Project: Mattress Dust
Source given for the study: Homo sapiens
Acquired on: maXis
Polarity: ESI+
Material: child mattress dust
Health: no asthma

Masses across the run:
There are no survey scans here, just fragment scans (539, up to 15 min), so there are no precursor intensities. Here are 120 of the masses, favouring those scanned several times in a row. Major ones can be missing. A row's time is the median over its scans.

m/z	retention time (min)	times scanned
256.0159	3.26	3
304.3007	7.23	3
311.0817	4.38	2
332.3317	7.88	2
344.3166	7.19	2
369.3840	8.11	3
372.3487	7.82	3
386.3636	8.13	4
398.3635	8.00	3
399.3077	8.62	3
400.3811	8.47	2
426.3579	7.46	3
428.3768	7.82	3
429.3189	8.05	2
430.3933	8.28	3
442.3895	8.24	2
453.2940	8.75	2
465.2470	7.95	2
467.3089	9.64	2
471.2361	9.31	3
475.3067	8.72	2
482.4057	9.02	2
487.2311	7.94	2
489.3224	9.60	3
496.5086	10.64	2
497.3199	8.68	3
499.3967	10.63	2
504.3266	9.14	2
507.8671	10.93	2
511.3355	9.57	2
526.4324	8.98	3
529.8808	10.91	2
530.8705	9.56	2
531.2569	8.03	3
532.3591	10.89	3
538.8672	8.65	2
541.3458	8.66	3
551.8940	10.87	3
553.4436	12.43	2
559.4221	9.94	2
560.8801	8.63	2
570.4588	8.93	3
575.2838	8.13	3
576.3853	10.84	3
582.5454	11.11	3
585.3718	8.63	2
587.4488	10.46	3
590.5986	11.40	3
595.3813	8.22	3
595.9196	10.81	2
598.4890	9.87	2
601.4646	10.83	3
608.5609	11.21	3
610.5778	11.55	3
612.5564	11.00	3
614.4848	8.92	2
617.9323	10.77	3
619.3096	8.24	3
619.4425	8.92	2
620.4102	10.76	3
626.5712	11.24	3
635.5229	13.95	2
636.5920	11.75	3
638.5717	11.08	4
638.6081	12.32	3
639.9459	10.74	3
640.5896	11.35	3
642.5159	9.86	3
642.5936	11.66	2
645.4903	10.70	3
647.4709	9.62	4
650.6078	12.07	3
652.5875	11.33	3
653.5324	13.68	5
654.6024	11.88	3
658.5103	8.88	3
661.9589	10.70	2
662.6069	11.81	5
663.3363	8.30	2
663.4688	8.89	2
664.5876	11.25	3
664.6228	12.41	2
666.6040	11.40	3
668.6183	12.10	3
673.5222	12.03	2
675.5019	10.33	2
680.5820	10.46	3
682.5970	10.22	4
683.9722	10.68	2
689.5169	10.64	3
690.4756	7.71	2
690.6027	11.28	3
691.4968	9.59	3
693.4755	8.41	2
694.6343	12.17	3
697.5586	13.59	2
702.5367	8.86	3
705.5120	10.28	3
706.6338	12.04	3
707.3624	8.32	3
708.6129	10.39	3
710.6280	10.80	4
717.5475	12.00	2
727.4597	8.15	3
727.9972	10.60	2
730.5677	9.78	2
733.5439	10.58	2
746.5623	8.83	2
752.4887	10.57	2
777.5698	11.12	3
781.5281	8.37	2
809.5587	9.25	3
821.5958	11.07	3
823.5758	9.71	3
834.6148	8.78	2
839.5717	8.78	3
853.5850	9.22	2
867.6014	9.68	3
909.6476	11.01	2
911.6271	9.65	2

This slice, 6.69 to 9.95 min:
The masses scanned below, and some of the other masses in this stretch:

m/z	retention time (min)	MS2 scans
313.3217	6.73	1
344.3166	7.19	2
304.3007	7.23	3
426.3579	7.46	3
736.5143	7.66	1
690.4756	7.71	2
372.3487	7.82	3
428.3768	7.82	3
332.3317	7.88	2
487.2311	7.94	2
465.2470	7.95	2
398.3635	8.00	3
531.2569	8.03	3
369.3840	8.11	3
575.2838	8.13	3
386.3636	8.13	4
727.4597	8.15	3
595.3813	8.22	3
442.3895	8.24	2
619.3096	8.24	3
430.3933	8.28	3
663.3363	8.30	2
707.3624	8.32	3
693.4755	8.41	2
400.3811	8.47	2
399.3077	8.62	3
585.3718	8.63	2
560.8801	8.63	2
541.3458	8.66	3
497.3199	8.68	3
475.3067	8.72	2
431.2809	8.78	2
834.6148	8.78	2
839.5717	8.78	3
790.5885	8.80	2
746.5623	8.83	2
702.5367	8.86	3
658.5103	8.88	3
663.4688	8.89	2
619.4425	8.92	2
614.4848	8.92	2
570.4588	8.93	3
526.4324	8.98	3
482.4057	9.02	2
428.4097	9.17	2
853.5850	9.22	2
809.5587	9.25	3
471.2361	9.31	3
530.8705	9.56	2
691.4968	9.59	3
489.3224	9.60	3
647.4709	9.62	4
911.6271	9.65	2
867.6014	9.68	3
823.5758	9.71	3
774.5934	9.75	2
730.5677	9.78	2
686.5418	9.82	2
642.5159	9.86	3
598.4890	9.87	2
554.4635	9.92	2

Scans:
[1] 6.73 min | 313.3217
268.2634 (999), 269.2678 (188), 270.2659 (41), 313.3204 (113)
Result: [M+H]+ of C19H40N2O; probably N-[3-(dimethylamino)propyl]tetradecanamide, CCCCCCCCCCCCCC(=O)NCCCN(C)C or a near isomer. (p = 0.81).
Peak assignments:
- 268.2634 = C17H34NO+ (C2H7N lost)
- 313.3204 = C19H41N2O+ precursor

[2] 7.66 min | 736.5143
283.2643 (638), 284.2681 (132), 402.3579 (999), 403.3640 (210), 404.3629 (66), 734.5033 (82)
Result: Formula candidates: C38H75NO10P+, score 0.22; C45H70NO7+, score 0.10.

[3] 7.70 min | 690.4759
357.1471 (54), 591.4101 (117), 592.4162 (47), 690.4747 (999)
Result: Best ion formula, uncertain: C34H69NNaO11+. Another ion of the same compound would help confirm this. (p = 0.71)

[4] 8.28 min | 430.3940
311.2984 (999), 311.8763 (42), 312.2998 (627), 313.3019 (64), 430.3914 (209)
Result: Ion formula C25H52NO4+; adduct and structure open. Much of the strong signal is not assigned to this ion.

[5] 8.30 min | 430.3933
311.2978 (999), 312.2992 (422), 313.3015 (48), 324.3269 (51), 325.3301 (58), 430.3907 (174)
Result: Tentatively bis(2-hydroxyethyl)-methyl-(2-octadecanoyloxyethyl)azanium, CCCCCCCCCCCCCCCCCC(=O)OCC[N+](C)(CCO)CCO or a related isomer (C25H52NO4, [M]+). (p = 0.62).
Peak assignments:
- 311.2978 = C20H39O2+ (C5H13NO2 lost)
- 324.3269 = C21H42NO+ (C4H10O3 lost)
- 430.3907 = C25H52NO4+ precursor

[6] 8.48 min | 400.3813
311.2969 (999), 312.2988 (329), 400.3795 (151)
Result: Tentatively 2-hydroxyethyl-dimethyl-(2-octadecanoyloxyethyl)azanium, CCCCCCCCCCCCCCCCCC(=O)OCC[N+](C)(C)CCO or a related isomer (C24H50NO3, [M]+). (p = 0.59).
Peak assignments:
- 311.2969 = C20H39O2+ (C4H11NO lost)
- 400.3795 = C24H50NO3+ precursor

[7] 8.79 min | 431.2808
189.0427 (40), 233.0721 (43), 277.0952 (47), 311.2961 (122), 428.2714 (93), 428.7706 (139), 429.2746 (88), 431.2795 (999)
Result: Best ion formula, uncertain: C26H39O5+. A better scan would help confirm this.

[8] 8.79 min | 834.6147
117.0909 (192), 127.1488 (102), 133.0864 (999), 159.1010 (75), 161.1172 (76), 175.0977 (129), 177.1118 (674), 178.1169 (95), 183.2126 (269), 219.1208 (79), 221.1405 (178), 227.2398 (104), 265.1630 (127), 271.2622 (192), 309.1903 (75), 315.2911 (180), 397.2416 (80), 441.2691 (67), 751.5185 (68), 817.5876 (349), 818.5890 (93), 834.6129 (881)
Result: Best ion formula, uncertain: C41H88NO15+. (p = 0.56).
Ranked candidates for C41H84O15 [M+NH4]+:
- CCCCCCCCCCCCCOCCOCCOCCOCCOCCOCCOCCOCCOCCOCCOCCOCCOCCOCCO (33%)
- CC(C)CCCCCCCCCCOCCOCCOCCOCCOCCOCCOCCOCCOCCOCCOCCOCCOCCOCCO (8%)
- not listed (59%)
Peak assignments:
- 117.0909 = C6H13O2+
- 127.1488 = C9H19+
- 133.0864 = C6H13O3+
- 159.1010 = C8H15O3+
- 161.1172 = C8H17O3+
- 175.0977 = C8H15O4+
- 177.1118 = C8H17O4+
- 183.2126 = C13H27+
- 219.1208 = C10H19O5+
- 265.1630 = C12H25O6+
- 271.2622 = C17H35O2+
- 309.1903 = C14H29O7+
- 315.2911 = C19H39O3+
- 441.2691 = C20H41O10+
- 817.5876 = C41H85O15+ (NH3 lost)
- 834.6129 = C41H88NO15+ precursor

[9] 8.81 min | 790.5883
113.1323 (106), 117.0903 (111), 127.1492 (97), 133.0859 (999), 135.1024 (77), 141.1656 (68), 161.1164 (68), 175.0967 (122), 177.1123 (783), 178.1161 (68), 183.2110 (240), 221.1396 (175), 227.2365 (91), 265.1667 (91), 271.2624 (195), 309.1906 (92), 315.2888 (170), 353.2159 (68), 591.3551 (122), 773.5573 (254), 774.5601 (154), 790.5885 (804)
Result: Best ion formula, uncertain: C39H84NO14+. (p = 0.67).
Ranked candidates for C39H80O14 [M+NH4]+:
- CCCCCCCCCCCCCOCCOCCOCCOCCOCCOCCOCCOCCOCCOCCOCCOCCOCCO (22%)
- CC(C)CCCCCCCCCCOCCOCCOCCOCCOCCOCCOCCOCCOCCOCCOCCOCCOCCO (4%)
- not listed (74%)
Peak assignments:
- 113.1323 = C8H17+
- 117.0903 = C6H13O2+
- 127.1492 = C9H19+
- 133.0859 = C6H13O3+
- 135.1024 = C6H15O3+
- 161.1164 = C8H17O3+
- 175.0967 = C8H15O4+
- 177.1123 = C8H17O4+
- 183.2110 = C13H27+
- 221.1396 = C10H21O5+
- 227.2365 = C15H31O+
- 271.2624 = C17H35O2+
- 309.1906 = C14H29O7+
- 315.2888 = C19H39O3+
- 353.2159 = C16H33O8+
- 591.3551 = C26H55O14+ (C13H29N lost)
- 773.5573 = C39H81O14+ (NH3 lost)
- 774.5601 = C38H80NO14+ (CH4 lost)
- 790.5885 = C39H84NO14+ precursor

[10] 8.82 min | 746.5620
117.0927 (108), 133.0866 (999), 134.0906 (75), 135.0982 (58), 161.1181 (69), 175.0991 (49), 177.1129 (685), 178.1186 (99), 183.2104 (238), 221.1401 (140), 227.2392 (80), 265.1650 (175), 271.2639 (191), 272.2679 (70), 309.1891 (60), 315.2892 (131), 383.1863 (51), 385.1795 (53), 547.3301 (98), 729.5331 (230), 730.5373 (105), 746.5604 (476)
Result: Best ion formula, uncertain: C37H80NO13+. (p = 0.53).
Ranked candidates for C37H76O13 [M+NH4]+:
- CCCCCCCCCCCCCOCCOCCOCCOCCOCCOCCOCCOCCOCCOCCOCCOCCO (28%)
- CC(C)CCCCCCCCCCOCCOCCOCCOCCOCCOCCOCCOCCOCCOCCOCCOCCO (4%)
- CCCCCCC(CCCCC)COCCOCCOCCOCCOCCOCCOCCOCCOCCOCCOCCOCCO (3%)
- not listed (65%)
Peak assignments:
- 117.0927 = C6H13O2+
- 133.0866 = C6H13O3+
- 161.1181 = C8H17O3+
- 177.1129 = C8H17O4+
- 183.2104 = C13H27+
- 221.1401 = C10H21O5+
- 227.2392 = C15H31O+
- 265.1650 = C12H25O6+
- 271.2639 = C17H35O2+
- 309.1891 = C14H29O7+
- 315.2892 = C19H39O3+
- 547.3301 = C24H51O13+ (C13H29N lost)
- 729.5331 = C37H77O13+ (NH3 lost)
- 746.5604 = C37H80NO13+ precursor

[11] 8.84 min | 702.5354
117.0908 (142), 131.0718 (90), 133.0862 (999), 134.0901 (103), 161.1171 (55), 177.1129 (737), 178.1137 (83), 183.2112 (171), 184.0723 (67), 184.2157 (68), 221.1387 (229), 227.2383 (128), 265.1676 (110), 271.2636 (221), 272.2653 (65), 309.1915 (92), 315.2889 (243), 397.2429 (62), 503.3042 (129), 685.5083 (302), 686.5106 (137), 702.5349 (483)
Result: C35H76NO12+; most likely C35H72O12 as [M+NH4]+. No structure assigned. (p = 0.80). Likely class: Organooxygen compounds.
Ranked candidates for C35H72O12 [M+NH4]+:
- CCCCCCCCCCCCCOCCOCCOCCOCCOCCOCCOCCOCCOCCOCCOCCO (32%)
- CC(C)CCCCCCCCCCOCCOCCOCCOCCOCCOCCOCCOCCOCCOCCOCCO (4%)
- not listed (64%)
Peak assignments:
- 117.0908 = C6H13O2+
- 131.0718 = C6H11O3+
- 133.0862 = C6H13O3+
- 161.1171 = C8H17O3+
- 177.1129 = C8H17O4+
- 183.2112 = C13H27+
- 221.1387 = C10H21O5+
- 227.2383 = C15H31O+
- 271.2636 = C17H35O2+
- 309.1915 = C14H29O7+
- 315.2889 = C19H39O3+
- 503.3042 = C22H47O12+ (C13H29N lost)
- 685.5083 = C35H73O12+ (NH3 lost)
- 702.5349 = C35H76NO12+ precursor

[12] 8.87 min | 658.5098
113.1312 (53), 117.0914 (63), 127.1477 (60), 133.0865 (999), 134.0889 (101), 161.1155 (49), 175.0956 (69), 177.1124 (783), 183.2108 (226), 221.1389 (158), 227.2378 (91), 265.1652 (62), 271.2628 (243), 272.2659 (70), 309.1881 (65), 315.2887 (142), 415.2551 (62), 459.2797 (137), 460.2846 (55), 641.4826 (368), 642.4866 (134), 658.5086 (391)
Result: Tentatively C13-Alcohol-10-ethoxylate, CCCCCCCCCCCCCOCCOCCOCCOCCOCCOCCOCCOCCOCCOCCO or a related isomer (C33H68O11, [M+NH4]+). (p = 0.52).
Ranked candidates for C33H68O11 [M+NH4]+:
- C13-Alcohol-10-ethoxylate, CCCCCCCCCCCCCOCCOCCOCCOCCOCCOCCOCCOCCOCCOCCO (41%)
- CC(C)CCCCCCCCCCOCCOCCOCCOCCOCCOCCOCCOCCOCCOCCO (4%)
- not listed (55%)
Peak assignments:
- 113.1312 = C8H17+
- 117.0914 = C6H13O2+
- 127.1477 = C9H19+
- 133.0865 = C6H13O3+
- 161.1155 = C8H17O3+
- 175.0956 = C8H15O4+
- 177.1124 = C8H17O4+
- 183.2108 = C13H27+
- 221.1389 = C10H21O5+
- 227.2378 = C15H31O+
- 265.1652 = C12H25O6+
- 271.2628 = C17H35O2+
- 315.2887 = C19H39O3+
- 415.2551 = C18H39O10+
- 459.2797 = C20H43O11+ (C13H29N lost)
- 641.4826 = C33H69O11+ (NH3 lost)
- 658.5086 = C33H72NO11+ precursor

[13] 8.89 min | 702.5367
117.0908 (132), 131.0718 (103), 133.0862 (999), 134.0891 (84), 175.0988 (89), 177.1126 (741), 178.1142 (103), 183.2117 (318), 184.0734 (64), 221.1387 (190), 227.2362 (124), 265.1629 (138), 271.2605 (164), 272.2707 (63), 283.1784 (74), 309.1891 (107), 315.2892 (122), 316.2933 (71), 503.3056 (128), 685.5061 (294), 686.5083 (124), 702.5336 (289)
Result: C35H76NO12+; most likely C35H72O12 as [M+NH4]+. No structure assigned. (p = 0.80). Likely class: Organooxygen compounds.
Ranked candidates for C35H72O12 [M+NH4]+:
- CCCCCCCCCCCCCOCCOCCOCCOCCOCCOCCOCCOCCOCCOCCOCCO (32%)
- CC(C)CCCCCCCCCCOCCOCCOCCOCCOCCOCCOCCOCCOCCOCCOCCO (4%)
- not listed (64%)
Peak assignments:
- 117.0908 = C6H13O2+
- 131.0718 = C6H11O3+
- 133.0862 = C6H13O3+
- 177.1126 = C8H17O4+
- 183.2117 = C13H27+
- 221.1387 = C10H21O5+
- 227.2362 = C15H31O+
- 265.1629 = C12H25O6+
- 271.2605 = C17H35O2+
- 309.1891 = C14H29O7+
- 315.2892 = C19H39O3+
- 503.3056 = C22H47O12+ (C13H29N lost)
- 685.5061 = C35H73O12+ (NH3 lost)
- 702.5336 = C35H76NO12+ precursor

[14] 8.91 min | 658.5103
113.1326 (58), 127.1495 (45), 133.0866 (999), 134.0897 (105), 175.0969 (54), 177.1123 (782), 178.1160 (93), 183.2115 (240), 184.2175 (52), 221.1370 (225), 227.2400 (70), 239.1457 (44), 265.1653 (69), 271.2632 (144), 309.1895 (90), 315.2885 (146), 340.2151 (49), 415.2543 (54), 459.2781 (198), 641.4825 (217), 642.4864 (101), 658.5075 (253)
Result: Tentatively C13-Alcohol-10-ethoxylate, CCCCCCCCCCCCCOCCOCCOCCOCCOCCOCCOCCOCCOCCOCCO or a related isomer (C33H68O11, [M+NH4]+). (p = 0.52).
Ranked candidates for C33H68O11 [M+NH4]+:
- C13-Alcohol-10-ethoxylate, CCCCCCCCCCCCCOCCOCCOCCOCCOCCOCCOCCOCCOCCOCCO (41%)
- CC(C)CCCCCCCCCCOCCOCCOCCOCCOCCOCCOCCOCCOCCOCCO (4%)
- not listed (55%)
Peak assignments:
- 113.1326 = C8H17+
- 127.1495 = C9H19+
- 133.0866 = C6H13O3+
- 175.0969 = C8H15O4+
- 177.1123 = C8H17O4+
- 183.2115 = C13H27+
- 221.1370 = C10H21O5+
- 239.1457 = C17H19O+
- 265.1653 = C12H25O6+
- 271.2632 = C17H35O2+
- 309.1895 = C14H29O7+
- 315.2885 = C19H39O3+
- 340.2151 = C18H30NO5+
- 415.2543 = C18H39O10+
- 459.2781 = C20H43O11+ (C13H29N lost)
- 641.4825 = C33H69O11+ (NH3 lost)
- 658.5075 = C33H72NO11+ precursor

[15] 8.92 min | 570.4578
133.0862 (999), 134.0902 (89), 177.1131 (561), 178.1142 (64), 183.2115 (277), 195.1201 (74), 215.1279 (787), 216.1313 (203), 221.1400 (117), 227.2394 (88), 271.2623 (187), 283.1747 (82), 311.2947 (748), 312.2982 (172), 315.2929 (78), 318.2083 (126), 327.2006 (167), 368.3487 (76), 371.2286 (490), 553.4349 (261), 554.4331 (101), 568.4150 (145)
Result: C29H64NO9+; most likely C29H60O9 as [M+NH4]+. No structure assigned. (p = 0.93). Likely class: Organooxygen compounds. A better scan would help confirm this.
Ranked candidates for C29H60O9 [M+NH4]+:
- CCCCCCCCCCCCCOCCOCCOCCOCCOCCOCCOCCOCCO (25%)
- CC(C)CCCCCCCCCCOCCOCCOCCOCCOCCOCCOCCOCCO (9%)
- not listed (66%)
Peak assignments:
- 133.0862 = C6H13O3+
- 177.1131 = C8H17O4+
- 183.2115 = C13H27+
- 215.1279 = C11H19O4+
- 221.1400 = C10H21O5+
- 227.2394 = C15H31O+
- 271.2623 = C17H35O2+
- 283.1747 = C12H27O7+
- 311.2947 = C20H39O2+
- 327.2006 = C14H31O8+
- 371.2286 = C16H35O9+ (C13H29N lost)
- 553.4349 = C29H61O9+ (NH3 lost)

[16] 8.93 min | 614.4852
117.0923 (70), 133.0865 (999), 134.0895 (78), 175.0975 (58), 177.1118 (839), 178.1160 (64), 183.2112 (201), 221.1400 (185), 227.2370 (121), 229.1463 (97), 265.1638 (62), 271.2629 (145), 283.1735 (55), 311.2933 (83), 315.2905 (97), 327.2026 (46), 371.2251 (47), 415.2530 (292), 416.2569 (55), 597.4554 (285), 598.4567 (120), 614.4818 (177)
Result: Tentatively CCCCCCCCCCCCCOCCOCCOCCOCCOCCOCCOCCOCCOCCO or a related isomer (C31H64O10, [M+NH4]+). (p = 0.50).
Ranked candidates for C31H64O10 [M+NH4]+:
- CCCCCCCCCCCCCOCCOCCOCCOCCOCCOCCOCCOCCOCCO (37%)
- CC(C)CCCCCCCCCCOCCOCCOCCOCCOCCOCCOCCOCCOCCO (6%)
- CCCCCCCCCCC(C)COCCOCCOCCOCCOCCOCCOCCOCCOCCO (4%)
- not listed (53%)
Peak assignments:
- 117.0923 = C6H13O2+
- 133.0865 = C6H13O3+
- 175.0975 = C8H15O4+
- 177.1118 = C8H17O4+
- 183.2112 = C13H27+
- 221.1400 = C10H21O5+
- 227.2370 = C15H31O+
- 265.1638 = C12H25O6+
- 271.2629 = C17H35O2+
- 283.1735 = C12H27O7+
- 311.2933 = C20H39O2+
- 315.2905 = C19H39O3+
- 327.2026 = C14H31O8+
- 371.2251 = C16H35O9+
- 415.2530 = C18H39O10+ (C13H29N lost)
- 597.4554 = C31H65O10+ (NH3 lost)
- 614.4818 = C31H68NO10+ precursor

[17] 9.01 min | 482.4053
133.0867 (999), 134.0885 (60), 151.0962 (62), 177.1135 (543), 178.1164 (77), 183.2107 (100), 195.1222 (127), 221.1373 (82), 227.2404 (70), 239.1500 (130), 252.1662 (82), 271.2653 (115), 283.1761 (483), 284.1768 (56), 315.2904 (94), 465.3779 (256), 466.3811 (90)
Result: C25H56NO7+; most likely C25H52O7 as [M+NH4]+. No structure assigned. (p = 0.87).
Ranked candidates for C25H52O7 [M+NH4]+:
- CCCCCCCCCCCCCOCCOCCOCCOCCOCCOCCO (24%)
- CCCCCCCCCCCC(C)OCCOCCOCCOCCOCCOCCO (in silico) (8%)
- not listed (68%)
Peak assignments:
- 151.0962 = C6H15O4+
- 183.2107 = C13H27+
- 195.1222 = C8H19O5+
- 239.1500 = C10H23O6+
- 283.1761 = C12H27O7+ (C13H29N lost)
- 465.3779 = C25H53O7+ (NH3 lost)

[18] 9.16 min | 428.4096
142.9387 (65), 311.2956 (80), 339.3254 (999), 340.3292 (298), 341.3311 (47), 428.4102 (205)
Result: C26H54NO3+; most likely C26H54NO3 as [M]+. No structure assigned. (p = 0.81).
Ranked candidates for C26H54NO3 [M]+:
- CCCCCCCCCCCCCCCCCCCC(=O)OCC[N+](C)(C)CCO (in silico) (17%)
- not listed (83%)
Peak assignments:
- 311.2956 = C20H39O2+ (C6H15NO lost)
- 339.3254 = C22H43O2+ (C4H11NO lost)
- 428.4102 = C26H54NO3+ precursor

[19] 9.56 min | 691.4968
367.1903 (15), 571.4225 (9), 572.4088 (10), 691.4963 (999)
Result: C35H72NaO11+; most likely C35H72O11 as [M+Na]+. No structure assigned. A better scan would help confirm this. (p = 0.74).
Ranked candidates for C35H72O11 [M+Na]+:
- CCCCCCCCCCCCCCCOCCOCCOCCOCCOCCOCCOCCOCCOCCOCCO (32%)
- CCCCCCCCCCCCCOCCOCCOCCOCCOCCOCCOCCOCCOCCOCCOCC (6%)
- CCCCCCCCCCCCOCC(C)OCC(C)OCC(C)OCCOCCOCCOCCOCCOCCOCCO (3%)
- not listed (59%)

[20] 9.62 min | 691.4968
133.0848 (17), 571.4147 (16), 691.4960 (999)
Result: C35H72NaO11+; most likely C35H72O11 as [M+Na]+. No structure assigned. A better scan would help confirm this. (p = 0.75).
Ranked candidates for C35H72O11 [M+Na]+:
- CCCCCCCCCCCCCCCOCCOCCOCCOCCOCCOCCOCCOCCOCCOCCO (32%)
- CCCCCCCCCCCCCOCCOCCOCCOCCOCCOCCOCCOCCOCCOCCOCC (6%)
- CCCCCCCCCCCCOCC(C)OCC(C)OCC(C)OCCOCCOCCOCCOCCOCCOCCO (3%)
- not listed (59%)
Peak assignments:
- 133.0848 = C6H13O3+
- 691.4960 = C35H72NaO11+ precursor

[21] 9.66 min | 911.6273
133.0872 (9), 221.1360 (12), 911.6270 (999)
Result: C45H92NaO16+; most likely C45H92O16 as [M+Na]+. No structure assigned. Another ion of the same compound would help confirm this. (p = 0.88).
Peak assignments:
- 133.0872 = C6H13O3+
- 221.1360 = C10H21O5+
- 911.6270 = C45H92NaO16+ precursor

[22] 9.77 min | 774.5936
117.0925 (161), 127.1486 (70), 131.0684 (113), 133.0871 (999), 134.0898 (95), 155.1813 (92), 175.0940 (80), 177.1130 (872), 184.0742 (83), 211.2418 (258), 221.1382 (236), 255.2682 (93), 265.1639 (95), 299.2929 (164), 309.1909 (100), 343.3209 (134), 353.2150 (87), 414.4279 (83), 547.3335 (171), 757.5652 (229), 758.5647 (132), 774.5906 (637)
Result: [M+NH4]+ of C39H80O13; probably CCCCCCCCCCCCCCCOCCOCCOCCOCCOCCOCCOCCOCCOCCOCCOCCOCCO or a near isomer. (p = 0.72).
Peak assignments:
- 117.0925 = C6H13O2+
- 127.1486 = C9H19+
- 131.0684 = C6H11O3+
- 133.0871 = C6H13O3+
- 177.1130 = C8H17O4+
- 211.2418 = C15H31+
- 221.1382 = C10H21O5+
- 255.2682 = C17H35O+
- 265.1639 = C12H25O6+
- 299.2929 = C19H39O2+
- 309.1909 = C14H29O7+
- 343.3209 = C21H43O3+
- 414.4279 = C26H56NO2+
- 547.3335 = C24H51O13+
- 757.5652 = C39H81O13+ (NH3 lost)
- 758.5647 = C38H80NO13+ (CH4 lost)
- 774.5906 = C39H84NO13+ precursor

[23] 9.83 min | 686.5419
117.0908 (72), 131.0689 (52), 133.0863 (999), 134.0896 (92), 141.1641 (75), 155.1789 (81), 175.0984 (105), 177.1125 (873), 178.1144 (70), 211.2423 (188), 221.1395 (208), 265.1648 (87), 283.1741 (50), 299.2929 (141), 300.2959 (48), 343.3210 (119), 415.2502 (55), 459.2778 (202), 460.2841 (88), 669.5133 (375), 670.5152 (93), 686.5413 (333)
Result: C35H76NO11+; most likely C35H72O11 as [M+NH4]+. No structure assigned. (p = 0.88). Likely class: Organooxygen compounds.
Ranked candidates for C35H72O11 [M+NH4]+:
- CCCCCCCCCCCCCCCOCCOCCOCCOCCOCCOCCOCCOCCOCCOCCO (52%)
- not listed (48%)
Peak assignments:
- 117.0908 = C6H13O2+
- 131.0689 = C6H11O3+
- 133.0863 = C6H13O3+
- 141.1641 = C10H21+
- 155.1789 = C11H23+
- 177.1125 = C8H17O4+
- 211.2423 = C15H31+
- 221.1395 = C10H21O5+
- 265.1648 = C12H25O6+
- 283.1741 = C12H27O7+
- 299.2929 = C19H39O2+
- 343.3210 = C21H43O3+
- 415.2502 = C18H39O10+
- 459.2778 = C20H43O11+
- 669.5133 = C35H73O11+ (NH3 lost)
- 686.5413 = C35H76NO11+ precursor

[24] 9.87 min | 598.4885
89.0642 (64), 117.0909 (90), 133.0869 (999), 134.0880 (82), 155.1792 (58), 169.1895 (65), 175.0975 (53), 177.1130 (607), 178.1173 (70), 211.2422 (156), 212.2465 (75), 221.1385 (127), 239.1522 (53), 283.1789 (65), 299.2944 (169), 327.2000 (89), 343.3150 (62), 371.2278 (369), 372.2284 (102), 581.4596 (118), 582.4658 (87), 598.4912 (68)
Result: Tentatively CCCCCCCCCCCCCCCOCCOCCOCCOCCOCCOCCOCCOCCO or a related isomer (C31H64O9, [M+NH4]+). (p = 0.51). Likely class: Organooxygen compounds.
Ranked candidates for C31H64O9 [M+NH4]+:
- CCCCCCCCCCCCCCCOCCOCCOCCOCCOCCOCCOCCOCCO (41%)
- not listed (59%)
Peak assignments:
- 117.0909 = C6H13O2+
- 155.1792 = C11H23+
- 175.0975 = C8H15O4+
- 211.2422 = C15H31+
- 299.2944 = C19H39O2+
- 327.2000 = C14H31O8+
- 371.2278 = C16H35O9+
- 581.4596 = C31H65O9+ (NH3 lost)
- 598.4912 = C31H68NO9+ precursor

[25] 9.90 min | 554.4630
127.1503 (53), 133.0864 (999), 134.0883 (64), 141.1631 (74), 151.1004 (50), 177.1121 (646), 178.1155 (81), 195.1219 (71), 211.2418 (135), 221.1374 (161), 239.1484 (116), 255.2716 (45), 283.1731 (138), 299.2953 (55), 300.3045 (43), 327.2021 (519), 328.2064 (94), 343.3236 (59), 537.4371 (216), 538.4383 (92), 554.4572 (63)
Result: Tentatively CCCCCCCCCCCCCCCOCCOCCOCCOCCOCCOCCOCCO or a related isomer (C29H60O8, [M+NH4]+). (p = 0.55).
Peak assignments:
- 141.1631 = C10H21+
- 195.1219 = C8H19O5+
- 211.2418 = C15H31+
- 239.1484 = C10H23O6+
- 283.1731 = C12H27O7+
- 299.2953 = C19H39O2+
- 327.2021 = C14H31O8+
- 537.4371 = C29H61O8+ (NH3 lost)
- 554.4572 = C29H64NO8+ precursor

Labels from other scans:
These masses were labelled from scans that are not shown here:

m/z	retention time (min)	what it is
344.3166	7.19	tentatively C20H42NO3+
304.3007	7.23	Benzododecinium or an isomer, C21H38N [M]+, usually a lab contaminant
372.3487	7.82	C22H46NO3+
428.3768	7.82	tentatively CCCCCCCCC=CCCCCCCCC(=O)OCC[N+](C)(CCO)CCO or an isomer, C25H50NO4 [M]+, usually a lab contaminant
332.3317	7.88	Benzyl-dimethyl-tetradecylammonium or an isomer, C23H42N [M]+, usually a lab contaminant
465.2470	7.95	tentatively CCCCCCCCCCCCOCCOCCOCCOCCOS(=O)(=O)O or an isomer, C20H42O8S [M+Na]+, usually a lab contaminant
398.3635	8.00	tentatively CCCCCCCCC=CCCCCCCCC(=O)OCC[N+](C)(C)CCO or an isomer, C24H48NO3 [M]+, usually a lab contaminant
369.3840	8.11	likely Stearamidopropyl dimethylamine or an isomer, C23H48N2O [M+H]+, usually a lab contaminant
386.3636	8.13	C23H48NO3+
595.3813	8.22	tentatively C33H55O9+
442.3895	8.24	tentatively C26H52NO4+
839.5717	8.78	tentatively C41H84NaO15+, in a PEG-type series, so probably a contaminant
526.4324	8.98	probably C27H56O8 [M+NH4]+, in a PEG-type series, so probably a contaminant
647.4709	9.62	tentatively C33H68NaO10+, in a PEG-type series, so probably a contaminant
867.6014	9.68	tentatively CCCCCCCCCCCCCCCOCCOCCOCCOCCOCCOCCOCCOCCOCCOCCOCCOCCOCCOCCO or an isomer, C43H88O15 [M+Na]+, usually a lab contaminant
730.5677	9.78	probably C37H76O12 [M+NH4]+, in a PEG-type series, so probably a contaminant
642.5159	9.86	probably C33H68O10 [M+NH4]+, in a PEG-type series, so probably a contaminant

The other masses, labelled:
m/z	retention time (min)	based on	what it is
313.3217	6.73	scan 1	likely N-[3-(dimethylamino)propyl]tetradecanamide or an isomer, C19H40N2O [M+H]+, usually a lab contaminant
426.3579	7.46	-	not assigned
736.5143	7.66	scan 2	not assigned
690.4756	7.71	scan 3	tentatively C34H69NNaO11+
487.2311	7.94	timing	probably [M+2Na-H]+ of the molecule that gives 465.2470 (tentatively CCCCCCCCCCCCOCCOCCOCCOCCOS(=O)(=O)O or an isomer), usually a lab contaminant
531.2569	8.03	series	probably a PEG-type polymer or detergent, one of a series with steps of C2H4O
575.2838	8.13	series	probably a PEG-type polymer or detergent, one of a series with steps of C2H4O
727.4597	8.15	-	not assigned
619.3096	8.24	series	probably a PEG-type polymer or detergent, one of a series with steps of C2H4O
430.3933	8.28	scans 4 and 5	tentatively bis(2-hydroxyethyl)-methyl-(2-octadecanoyloxyethyl)azanium or an isomer, C25H52NO4 [M]+, usually a lab contaminant
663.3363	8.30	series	probably a PEG-type polymer or detergent, one of a series with steps of C2H4O
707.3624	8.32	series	probably a PEG-type polymer or detergent, one of a series with steps of C2H4O
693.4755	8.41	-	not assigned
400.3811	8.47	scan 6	tentatively 2-hydroxyethyl-dimethyl-(2-octadecanoyloxyethyl)azanium or an isomer, C24H50NO3 [M]+, usually a lab contaminant
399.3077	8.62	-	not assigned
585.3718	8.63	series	probably a PEG-type polymer or detergent, one of a series with steps of C2H4O
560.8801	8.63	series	probably a PEG-type polymer or detergent, one of a series with steps of C2H4O
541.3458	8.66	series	probably a PEG-type polymer or detergent, one of a series with steps of C2H4O
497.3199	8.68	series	probably a PEG-type polymer or detergent, one of a series with steps of C2H4O
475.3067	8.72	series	probably a PEG-type polymer or detergent, one of a series with steps of C2H4O
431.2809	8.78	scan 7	tentatively C26H39O5+, in a PEG-type series, so probably a contaminant
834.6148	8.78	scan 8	tentatively C41H88NO15+, in a PEG-type series, so probably a contaminant
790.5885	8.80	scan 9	tentatively C39H84NO14+, in a PEG-type series, so probably a contaminant
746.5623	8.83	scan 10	tentatively C37H80NO13+, in a PEG-type series, so probably a contaminant
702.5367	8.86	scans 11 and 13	probably C35H72O12 [M+NH4]+, in a PEG-type series, so probably a contaminant
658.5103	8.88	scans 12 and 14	tentatively C13-Alcohol-10-ethoxylate or an isomer, C33H68O11 [M+NH4]+, usually a lab contaminant
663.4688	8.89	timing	probably [M+Na]+ of the molecule that gives 658.5103 (tentatively C13-Alcohol-10-ethoxylate or an isomer), usually a lab contaminant
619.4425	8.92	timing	probably [M+Na]+ of the molecule that gives 614.4848 (tentatively CCCCCCCCCCCCCOCCOCCOCCOCCOCCOCCOCCOCCOCCO or an isomer), usually a lab contaminant
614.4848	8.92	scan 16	tentatively CCCCCCCCCCCCCOCCOCCOCCOCCOCCOCCOCCOCCOCCO or an isomer, C31H64O10 [M+NH4]+, usually a lab contaminant
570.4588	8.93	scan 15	probably C29H60O9 [M+NH4]+, in a PEG-type series, so probably a contaminant
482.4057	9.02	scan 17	probably C25H52O7 [M+NH4]+, in a PEG-type series, so probably a contaminant
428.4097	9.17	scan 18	probably C26H54NO3 [M]+
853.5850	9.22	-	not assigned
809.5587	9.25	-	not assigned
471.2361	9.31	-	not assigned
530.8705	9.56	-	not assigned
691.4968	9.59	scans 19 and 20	probably C35H72O11 [M+Na]+, in a PEG-type series, so probably a contaminant
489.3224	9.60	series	probably a PEG-type polymer or detergent, one of a series with steps of C2H4O
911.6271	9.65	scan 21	probably C45H92O16 [M+Na]+, in a PEG-type series, so probably a contaminant
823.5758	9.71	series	probably a PEG-type polymer or detergent, one of a series with steps of C2H4O
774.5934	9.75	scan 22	likely CCCCCCCCCCCCCCCOCCOCCOCCOCCOCCOCCOCCOCCOCCOCCOCCOCCO or an isomer, C39H80O13 [M+NH4]+, usually a lab contaminant
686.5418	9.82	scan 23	probably C35H72O11 [M+NH4]+, in a PEG-type series, so probably a contaminant
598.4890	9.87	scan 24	tentatively CCCCCCCCCCCCCCCOCCOCCOCCOCCOCCOCCOCCOCCO or an isomer, C31H64O9 [M+NH4]+, usually a lab contaminant
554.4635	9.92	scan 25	tentatively CCCCCCCCCCCCCCCOCCOCCOCCOCCOCCOCCOCCO or an isomer, C29H60O8 [M+NH4]+, usually a lab contaminant

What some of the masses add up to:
- At 7.95 min, 2 masses probably come from one molecule, tentatively CCCCCCCCCCCCOCCOCCOCCOCCOS(=O)(=O)O or an isomer (C20H42O8S), usually a lab contaminant: 465.2470 [M+Na]+ and 487.2311 [M+2Na-H]+.
- At 8.88 min, 2 masses probably come from one molecule, tentatively C13-Alcohol-10-ethoxylate or an isomer (C33H68O11), usually a lab contaminant: 658.5103 [M+NH4]+ and 663.4688 [M+Na]+.
- At 8.92 min, 2 masses probably come from one molecule, tentatively CCCCCCCCCCCCCOCCOCCOCCOCCOCCOCCOCCOCCOCCO or an isomer (C31H64O10), usually a lab contaminant: 614.4848 [M+NH4]+ and 619.4425 [M+Na]+.